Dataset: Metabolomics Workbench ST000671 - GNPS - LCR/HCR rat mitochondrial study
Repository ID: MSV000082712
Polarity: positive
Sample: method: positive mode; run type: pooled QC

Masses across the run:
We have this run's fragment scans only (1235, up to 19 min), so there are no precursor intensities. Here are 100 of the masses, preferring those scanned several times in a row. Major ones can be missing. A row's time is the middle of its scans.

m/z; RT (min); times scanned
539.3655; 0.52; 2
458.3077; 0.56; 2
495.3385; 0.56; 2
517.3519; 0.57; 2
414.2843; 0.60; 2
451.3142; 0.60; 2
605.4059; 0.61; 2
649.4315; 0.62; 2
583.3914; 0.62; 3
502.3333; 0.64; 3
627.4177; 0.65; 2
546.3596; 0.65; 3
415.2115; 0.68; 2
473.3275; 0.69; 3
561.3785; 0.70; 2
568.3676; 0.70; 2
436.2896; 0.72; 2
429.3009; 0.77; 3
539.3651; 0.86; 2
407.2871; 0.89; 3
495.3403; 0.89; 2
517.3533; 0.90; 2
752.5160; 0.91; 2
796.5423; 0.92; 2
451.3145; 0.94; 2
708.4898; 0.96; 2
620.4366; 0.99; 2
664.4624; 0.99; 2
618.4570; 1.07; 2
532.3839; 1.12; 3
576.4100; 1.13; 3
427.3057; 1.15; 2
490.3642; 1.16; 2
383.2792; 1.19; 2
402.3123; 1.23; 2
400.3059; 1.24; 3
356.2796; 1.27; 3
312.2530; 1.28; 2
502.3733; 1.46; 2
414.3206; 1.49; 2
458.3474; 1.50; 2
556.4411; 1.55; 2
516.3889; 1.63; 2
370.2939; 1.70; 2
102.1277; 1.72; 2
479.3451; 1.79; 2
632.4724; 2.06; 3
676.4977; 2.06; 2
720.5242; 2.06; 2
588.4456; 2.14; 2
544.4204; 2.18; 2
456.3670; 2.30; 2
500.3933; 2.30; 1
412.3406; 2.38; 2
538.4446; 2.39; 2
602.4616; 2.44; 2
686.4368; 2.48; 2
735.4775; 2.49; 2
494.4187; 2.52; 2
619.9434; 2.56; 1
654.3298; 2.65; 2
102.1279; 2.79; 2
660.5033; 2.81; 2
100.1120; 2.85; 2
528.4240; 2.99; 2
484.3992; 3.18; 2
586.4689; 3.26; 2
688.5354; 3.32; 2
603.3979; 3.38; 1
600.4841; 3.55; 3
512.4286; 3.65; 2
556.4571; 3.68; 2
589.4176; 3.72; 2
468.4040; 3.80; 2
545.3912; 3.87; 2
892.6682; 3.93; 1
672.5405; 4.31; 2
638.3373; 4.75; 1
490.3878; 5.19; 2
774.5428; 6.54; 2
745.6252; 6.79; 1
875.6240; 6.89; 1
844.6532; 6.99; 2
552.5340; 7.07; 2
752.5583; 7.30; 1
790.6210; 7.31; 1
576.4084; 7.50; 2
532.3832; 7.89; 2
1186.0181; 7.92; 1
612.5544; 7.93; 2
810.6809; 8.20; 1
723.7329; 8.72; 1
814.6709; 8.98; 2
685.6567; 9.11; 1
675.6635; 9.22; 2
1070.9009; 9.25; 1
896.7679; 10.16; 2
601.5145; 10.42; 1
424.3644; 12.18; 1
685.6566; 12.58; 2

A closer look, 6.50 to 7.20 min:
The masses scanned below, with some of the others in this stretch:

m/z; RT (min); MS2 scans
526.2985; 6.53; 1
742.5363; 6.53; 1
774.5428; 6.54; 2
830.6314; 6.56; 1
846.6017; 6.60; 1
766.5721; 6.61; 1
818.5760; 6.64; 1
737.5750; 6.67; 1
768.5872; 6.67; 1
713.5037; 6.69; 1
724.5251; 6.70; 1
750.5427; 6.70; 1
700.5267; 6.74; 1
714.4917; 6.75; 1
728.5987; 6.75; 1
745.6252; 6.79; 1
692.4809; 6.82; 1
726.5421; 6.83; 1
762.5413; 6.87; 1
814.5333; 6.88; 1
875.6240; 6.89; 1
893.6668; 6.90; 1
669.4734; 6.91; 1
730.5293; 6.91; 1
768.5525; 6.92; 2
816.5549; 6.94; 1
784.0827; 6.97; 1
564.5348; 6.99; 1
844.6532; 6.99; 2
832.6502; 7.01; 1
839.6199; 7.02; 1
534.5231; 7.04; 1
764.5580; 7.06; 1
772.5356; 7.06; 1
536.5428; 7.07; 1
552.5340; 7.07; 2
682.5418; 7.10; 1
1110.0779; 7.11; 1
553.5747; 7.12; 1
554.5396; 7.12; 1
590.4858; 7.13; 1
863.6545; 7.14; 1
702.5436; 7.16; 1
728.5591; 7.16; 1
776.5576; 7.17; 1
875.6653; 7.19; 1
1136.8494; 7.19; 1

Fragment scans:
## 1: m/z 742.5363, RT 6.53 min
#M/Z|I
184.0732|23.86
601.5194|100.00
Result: Composition C41H77NO8P+; not identified further. Class: Glycerophospholipids.
Peaks:
  184.0732: C5H15NO4P+
  601.5194: C39H69O4+

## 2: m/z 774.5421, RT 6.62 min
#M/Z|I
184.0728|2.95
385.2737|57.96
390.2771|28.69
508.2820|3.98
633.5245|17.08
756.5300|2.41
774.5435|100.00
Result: Composition C45H77NO7P+; not identified further. Class: Glycerophospholipids.
Peaks:
  184.0728: C5H15NO4P+
  390.2771: C20H41NO4P+
  508.2820: C27H43NO6P+
  633.5245: C43H69O3+
  756.5300: C45H75NO6P+
  774.5435: precursor

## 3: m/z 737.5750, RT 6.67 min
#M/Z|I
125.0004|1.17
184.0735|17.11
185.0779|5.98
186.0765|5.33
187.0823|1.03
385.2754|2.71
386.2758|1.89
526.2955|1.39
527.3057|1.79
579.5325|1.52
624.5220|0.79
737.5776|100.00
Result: Ranked ion formulas (unconfirmed): C39H82N2O8P+ 0.09.

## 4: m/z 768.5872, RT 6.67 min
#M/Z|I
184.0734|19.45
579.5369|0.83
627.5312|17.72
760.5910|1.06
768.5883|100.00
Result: ether phosphatidylcholine; PC O-36:4; C44H82NO7P; [M+H]+.
Peaks:
  184.0734: C5H15NO4P+
  579.5369: C37H71O4+
  768.5883: precursor

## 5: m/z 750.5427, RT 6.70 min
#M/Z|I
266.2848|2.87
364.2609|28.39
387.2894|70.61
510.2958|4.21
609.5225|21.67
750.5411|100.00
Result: Likely formula C43H76NO7P ([M+H]+, ion C43H77NO7P+). Class: Glycerophospholipids.
Peaks:
  266.2848: C18H36N+
  364.2609: C18H39NO4P+
  387.2894: C25H39O3+
  510.2958: C27H45NO6P+
  750.5411: precursor

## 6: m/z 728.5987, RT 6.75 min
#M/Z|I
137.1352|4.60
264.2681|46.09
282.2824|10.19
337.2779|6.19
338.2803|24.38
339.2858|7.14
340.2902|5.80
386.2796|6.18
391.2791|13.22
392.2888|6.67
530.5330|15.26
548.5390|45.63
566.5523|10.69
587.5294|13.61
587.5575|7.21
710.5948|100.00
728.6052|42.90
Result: Fragments are those of a hexosylceramide. Mass fits HexCer 18:1;O2/18:0, C42H81NO8, as [M+H]+. Double-bond positions are not determined.
Peaks:
  264.2681: C18H34N+
  548.5390: C36H70NO2+
  566.5523: C36H72NO3+
  710.5948: C42H80NO7+
  728.6052: precursor

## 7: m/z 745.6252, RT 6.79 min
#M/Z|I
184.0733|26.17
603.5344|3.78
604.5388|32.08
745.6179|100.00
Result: Composition C42H86N2O6P+; not identified further.

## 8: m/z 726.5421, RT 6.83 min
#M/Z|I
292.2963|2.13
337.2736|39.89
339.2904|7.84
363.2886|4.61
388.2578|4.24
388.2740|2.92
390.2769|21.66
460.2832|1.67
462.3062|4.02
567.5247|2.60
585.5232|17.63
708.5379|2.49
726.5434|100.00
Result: [M+H]+ of PE O-36:4, C41H76NO7P.
Peaks:
  337.2736: C21H37O3+
  339.2904: C21H39O3+
  363.2886: C23H39O3+
  390.2769: C20H41NO4P+
  460.2832: C23H43NO6P+
  585.5232: C39H69O3+
  726.5434: precursor

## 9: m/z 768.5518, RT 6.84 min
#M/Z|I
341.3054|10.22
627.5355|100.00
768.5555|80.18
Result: Composition C43H79NO8P+; not identified further. Class: Glycerophospholipids.
Peaks:
  341.3054: C21H41O3+
  627.5355: C41H71O4+
  768.5555: precursor

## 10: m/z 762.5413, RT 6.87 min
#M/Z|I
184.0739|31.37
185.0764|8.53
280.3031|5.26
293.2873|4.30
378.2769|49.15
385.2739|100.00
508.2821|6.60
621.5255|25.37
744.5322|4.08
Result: Composition C44H77NO7P+; not identified further. Class: Glycerophospholipids.
Peaks:
  184.0739: C5H15NO4P+
  378.2769: C19H41NO4P+
  385.2739: C25H37O3+
  508.2821: C27H43NO6P+
  621.5255: C42H69O3+
  744.5322: C44H75NO6P+

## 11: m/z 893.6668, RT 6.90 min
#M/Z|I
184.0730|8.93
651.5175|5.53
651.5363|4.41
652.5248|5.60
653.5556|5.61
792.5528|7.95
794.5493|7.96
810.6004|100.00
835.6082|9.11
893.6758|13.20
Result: Best ion formula, uncertain: C51H94N2O8P+.
Peaks:
  184.0730: C5H15NO4P+
  652.5248: C35H75NO7P+
  792.5528: C45H79NO8P+
  810.6004: C46H85NO8P+
  893.6758: precursor

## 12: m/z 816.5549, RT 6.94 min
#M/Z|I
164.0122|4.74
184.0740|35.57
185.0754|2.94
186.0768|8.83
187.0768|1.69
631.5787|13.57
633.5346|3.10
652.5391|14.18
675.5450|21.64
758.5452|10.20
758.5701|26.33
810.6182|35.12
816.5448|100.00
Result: The ion is best explained as C47H79NO8P+.
Peaks:
  184.0740: C5H15NO4P+
  631.5787: C45H75O+
  633.5346: C40H74O3P+
  758.5452: C45H77NO6P+
  816.5448: precursor

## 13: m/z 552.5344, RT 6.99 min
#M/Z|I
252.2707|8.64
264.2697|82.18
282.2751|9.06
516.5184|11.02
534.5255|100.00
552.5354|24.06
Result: C35H69NO3, seen as [M+H]+: Cer 18:1;O2/17:0. Belongs to ceramide.
Peaks:
  264.2697: C18H34N+
  534.5255: C35H68NO2+
  552.5354: precursor

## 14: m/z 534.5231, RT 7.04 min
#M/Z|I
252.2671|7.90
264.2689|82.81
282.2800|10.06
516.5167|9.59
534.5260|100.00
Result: Elutes with scan 13, and the two masses fit one molecule, C35H69NO3, as [M+H]+ there and [M+H-H2O]+ here. The ion is then C35H68NO2+.
Peaks:
  264.2689: C18H34N+
  282.2800: C18H36NO+
  516.5167: C35H66NO+
  534.5260: precursor

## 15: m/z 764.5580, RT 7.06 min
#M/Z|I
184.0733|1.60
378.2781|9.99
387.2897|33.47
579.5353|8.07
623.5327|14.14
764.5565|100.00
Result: Likely formula C44H78NO7P ([M+H]+, ion C44H79NO7P+). Class: Glycerophospholipids.
Peaks:
  184.0733: C5H15NO4P+
  387.2897: C25H39O3+
  579.5353: C37H71O4+
  764.5565: precursor

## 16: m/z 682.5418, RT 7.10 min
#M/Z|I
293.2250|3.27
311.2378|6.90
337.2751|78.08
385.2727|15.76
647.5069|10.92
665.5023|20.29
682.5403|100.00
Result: Composition C43H72NO5+; not identified further. Class: Glycerolipids.
Peaks:
  311.2378: C22H31O+
  337.2751: C21H37O3+
  385.2727: C25H37O3+
  647.5069: C43H67O4+
  682.5403: precursor

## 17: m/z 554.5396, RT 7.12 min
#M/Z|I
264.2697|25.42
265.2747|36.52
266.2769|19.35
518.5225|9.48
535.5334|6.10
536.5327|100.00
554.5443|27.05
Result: Best ion formula, uncertain: C35H70NO3+. The selected precursor is its M+2 isotope peak.

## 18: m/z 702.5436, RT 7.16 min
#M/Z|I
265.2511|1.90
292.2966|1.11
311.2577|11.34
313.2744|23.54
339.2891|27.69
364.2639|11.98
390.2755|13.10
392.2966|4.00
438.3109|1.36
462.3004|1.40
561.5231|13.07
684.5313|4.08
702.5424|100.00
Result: Likely formula C39H76NO7P ([M+H]+, ion C39H77NO7P+). Class: Glycerophospholipids.
Peaks:
  311.2577: C19H35O3+
  313.2744: C19H37O3+
  339.2891: C21H39O3+
  364.2639: C25H34NO+
  390.2755: C20H41NO4P+
  462.3004: C23H45NO6P+
  561.5231: C37H69O3+
  684.5313: C39H75NO6P+
  702.5424: precursor

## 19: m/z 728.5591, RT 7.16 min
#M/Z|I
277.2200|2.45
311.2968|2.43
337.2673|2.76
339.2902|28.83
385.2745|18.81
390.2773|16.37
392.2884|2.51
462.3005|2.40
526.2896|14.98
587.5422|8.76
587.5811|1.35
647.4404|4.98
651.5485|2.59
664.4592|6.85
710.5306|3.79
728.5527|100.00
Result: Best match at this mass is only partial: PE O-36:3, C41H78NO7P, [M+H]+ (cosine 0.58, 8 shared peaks). Mass differences fit C2H8NO4P to 587.5422.

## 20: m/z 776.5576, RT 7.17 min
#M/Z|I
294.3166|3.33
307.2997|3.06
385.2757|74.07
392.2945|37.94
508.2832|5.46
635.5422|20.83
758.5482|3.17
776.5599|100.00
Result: Composition C45H79NO7P+; not identified further. Class: Glycerophospholipids.
Peaks:
  294.3166: C20H40N+
  307.2997: C21H39O+
  385.2757: C25H37O3+
  508.2832: C27H43NO6P+
  635.5422: C43H71O3+
  758.5482: C45H77NO6P+
  776.5599: precursor

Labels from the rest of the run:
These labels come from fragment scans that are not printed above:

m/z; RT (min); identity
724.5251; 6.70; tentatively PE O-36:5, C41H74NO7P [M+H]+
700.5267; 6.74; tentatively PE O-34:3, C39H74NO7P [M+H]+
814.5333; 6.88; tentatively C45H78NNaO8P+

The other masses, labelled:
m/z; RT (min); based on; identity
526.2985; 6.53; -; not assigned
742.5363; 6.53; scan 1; C41H77NO8P+
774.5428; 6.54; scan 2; C45H77NO7P+
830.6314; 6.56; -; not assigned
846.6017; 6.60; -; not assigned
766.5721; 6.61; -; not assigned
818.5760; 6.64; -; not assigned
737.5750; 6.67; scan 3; not assigned
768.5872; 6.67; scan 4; PC O-36:4, C44H82NO7P [M+H]+
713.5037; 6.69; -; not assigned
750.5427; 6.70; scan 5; probably C43H76NO7P [M+H]+
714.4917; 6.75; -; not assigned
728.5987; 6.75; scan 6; HexCer 18:1;O2/18:0, C42H81NO8 [M+H]+
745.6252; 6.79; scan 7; probably C42H86N2O6P+
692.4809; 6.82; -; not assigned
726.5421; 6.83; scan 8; PE O-36:4, C41H76NO7P [M+H]+
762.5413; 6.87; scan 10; C44H77NO7P+
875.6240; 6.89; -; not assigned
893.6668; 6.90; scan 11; tentatively C51H94N2O8P+
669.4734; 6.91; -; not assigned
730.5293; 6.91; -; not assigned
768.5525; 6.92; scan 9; C43H79NO8P+
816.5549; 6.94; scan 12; C47H79NO8P+
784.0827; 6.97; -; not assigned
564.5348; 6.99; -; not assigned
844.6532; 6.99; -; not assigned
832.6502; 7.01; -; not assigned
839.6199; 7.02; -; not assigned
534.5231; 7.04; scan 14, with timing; probably [M+H-H2O]+ of the molecule that gives 552.5340 (putatively Cer 18:1;O2/17:0)
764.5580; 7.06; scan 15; probably C44H78NO7P [M+H]+
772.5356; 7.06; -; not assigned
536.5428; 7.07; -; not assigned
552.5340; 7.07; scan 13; putatively Cer 18:1;O2/17:0, C35H69NO3 [M+H]+
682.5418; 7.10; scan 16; C43H72NO5+
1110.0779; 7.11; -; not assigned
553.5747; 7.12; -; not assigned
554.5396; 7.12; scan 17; perhaps an isotope peak of C35H70NO3+
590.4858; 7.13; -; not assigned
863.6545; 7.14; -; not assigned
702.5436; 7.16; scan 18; probably C39H76NO7P [M+H]+
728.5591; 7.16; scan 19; not assigned
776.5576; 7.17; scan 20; C45H79NO7P+
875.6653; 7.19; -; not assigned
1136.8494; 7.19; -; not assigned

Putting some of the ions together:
- At 7.07 min, 2 masses probably come from one molecule, putatively Cer 18:1;O2/17:0 (C35H69NO3): 552.5340 [M+H]+ and 534.5231 [M+H-H2O]+.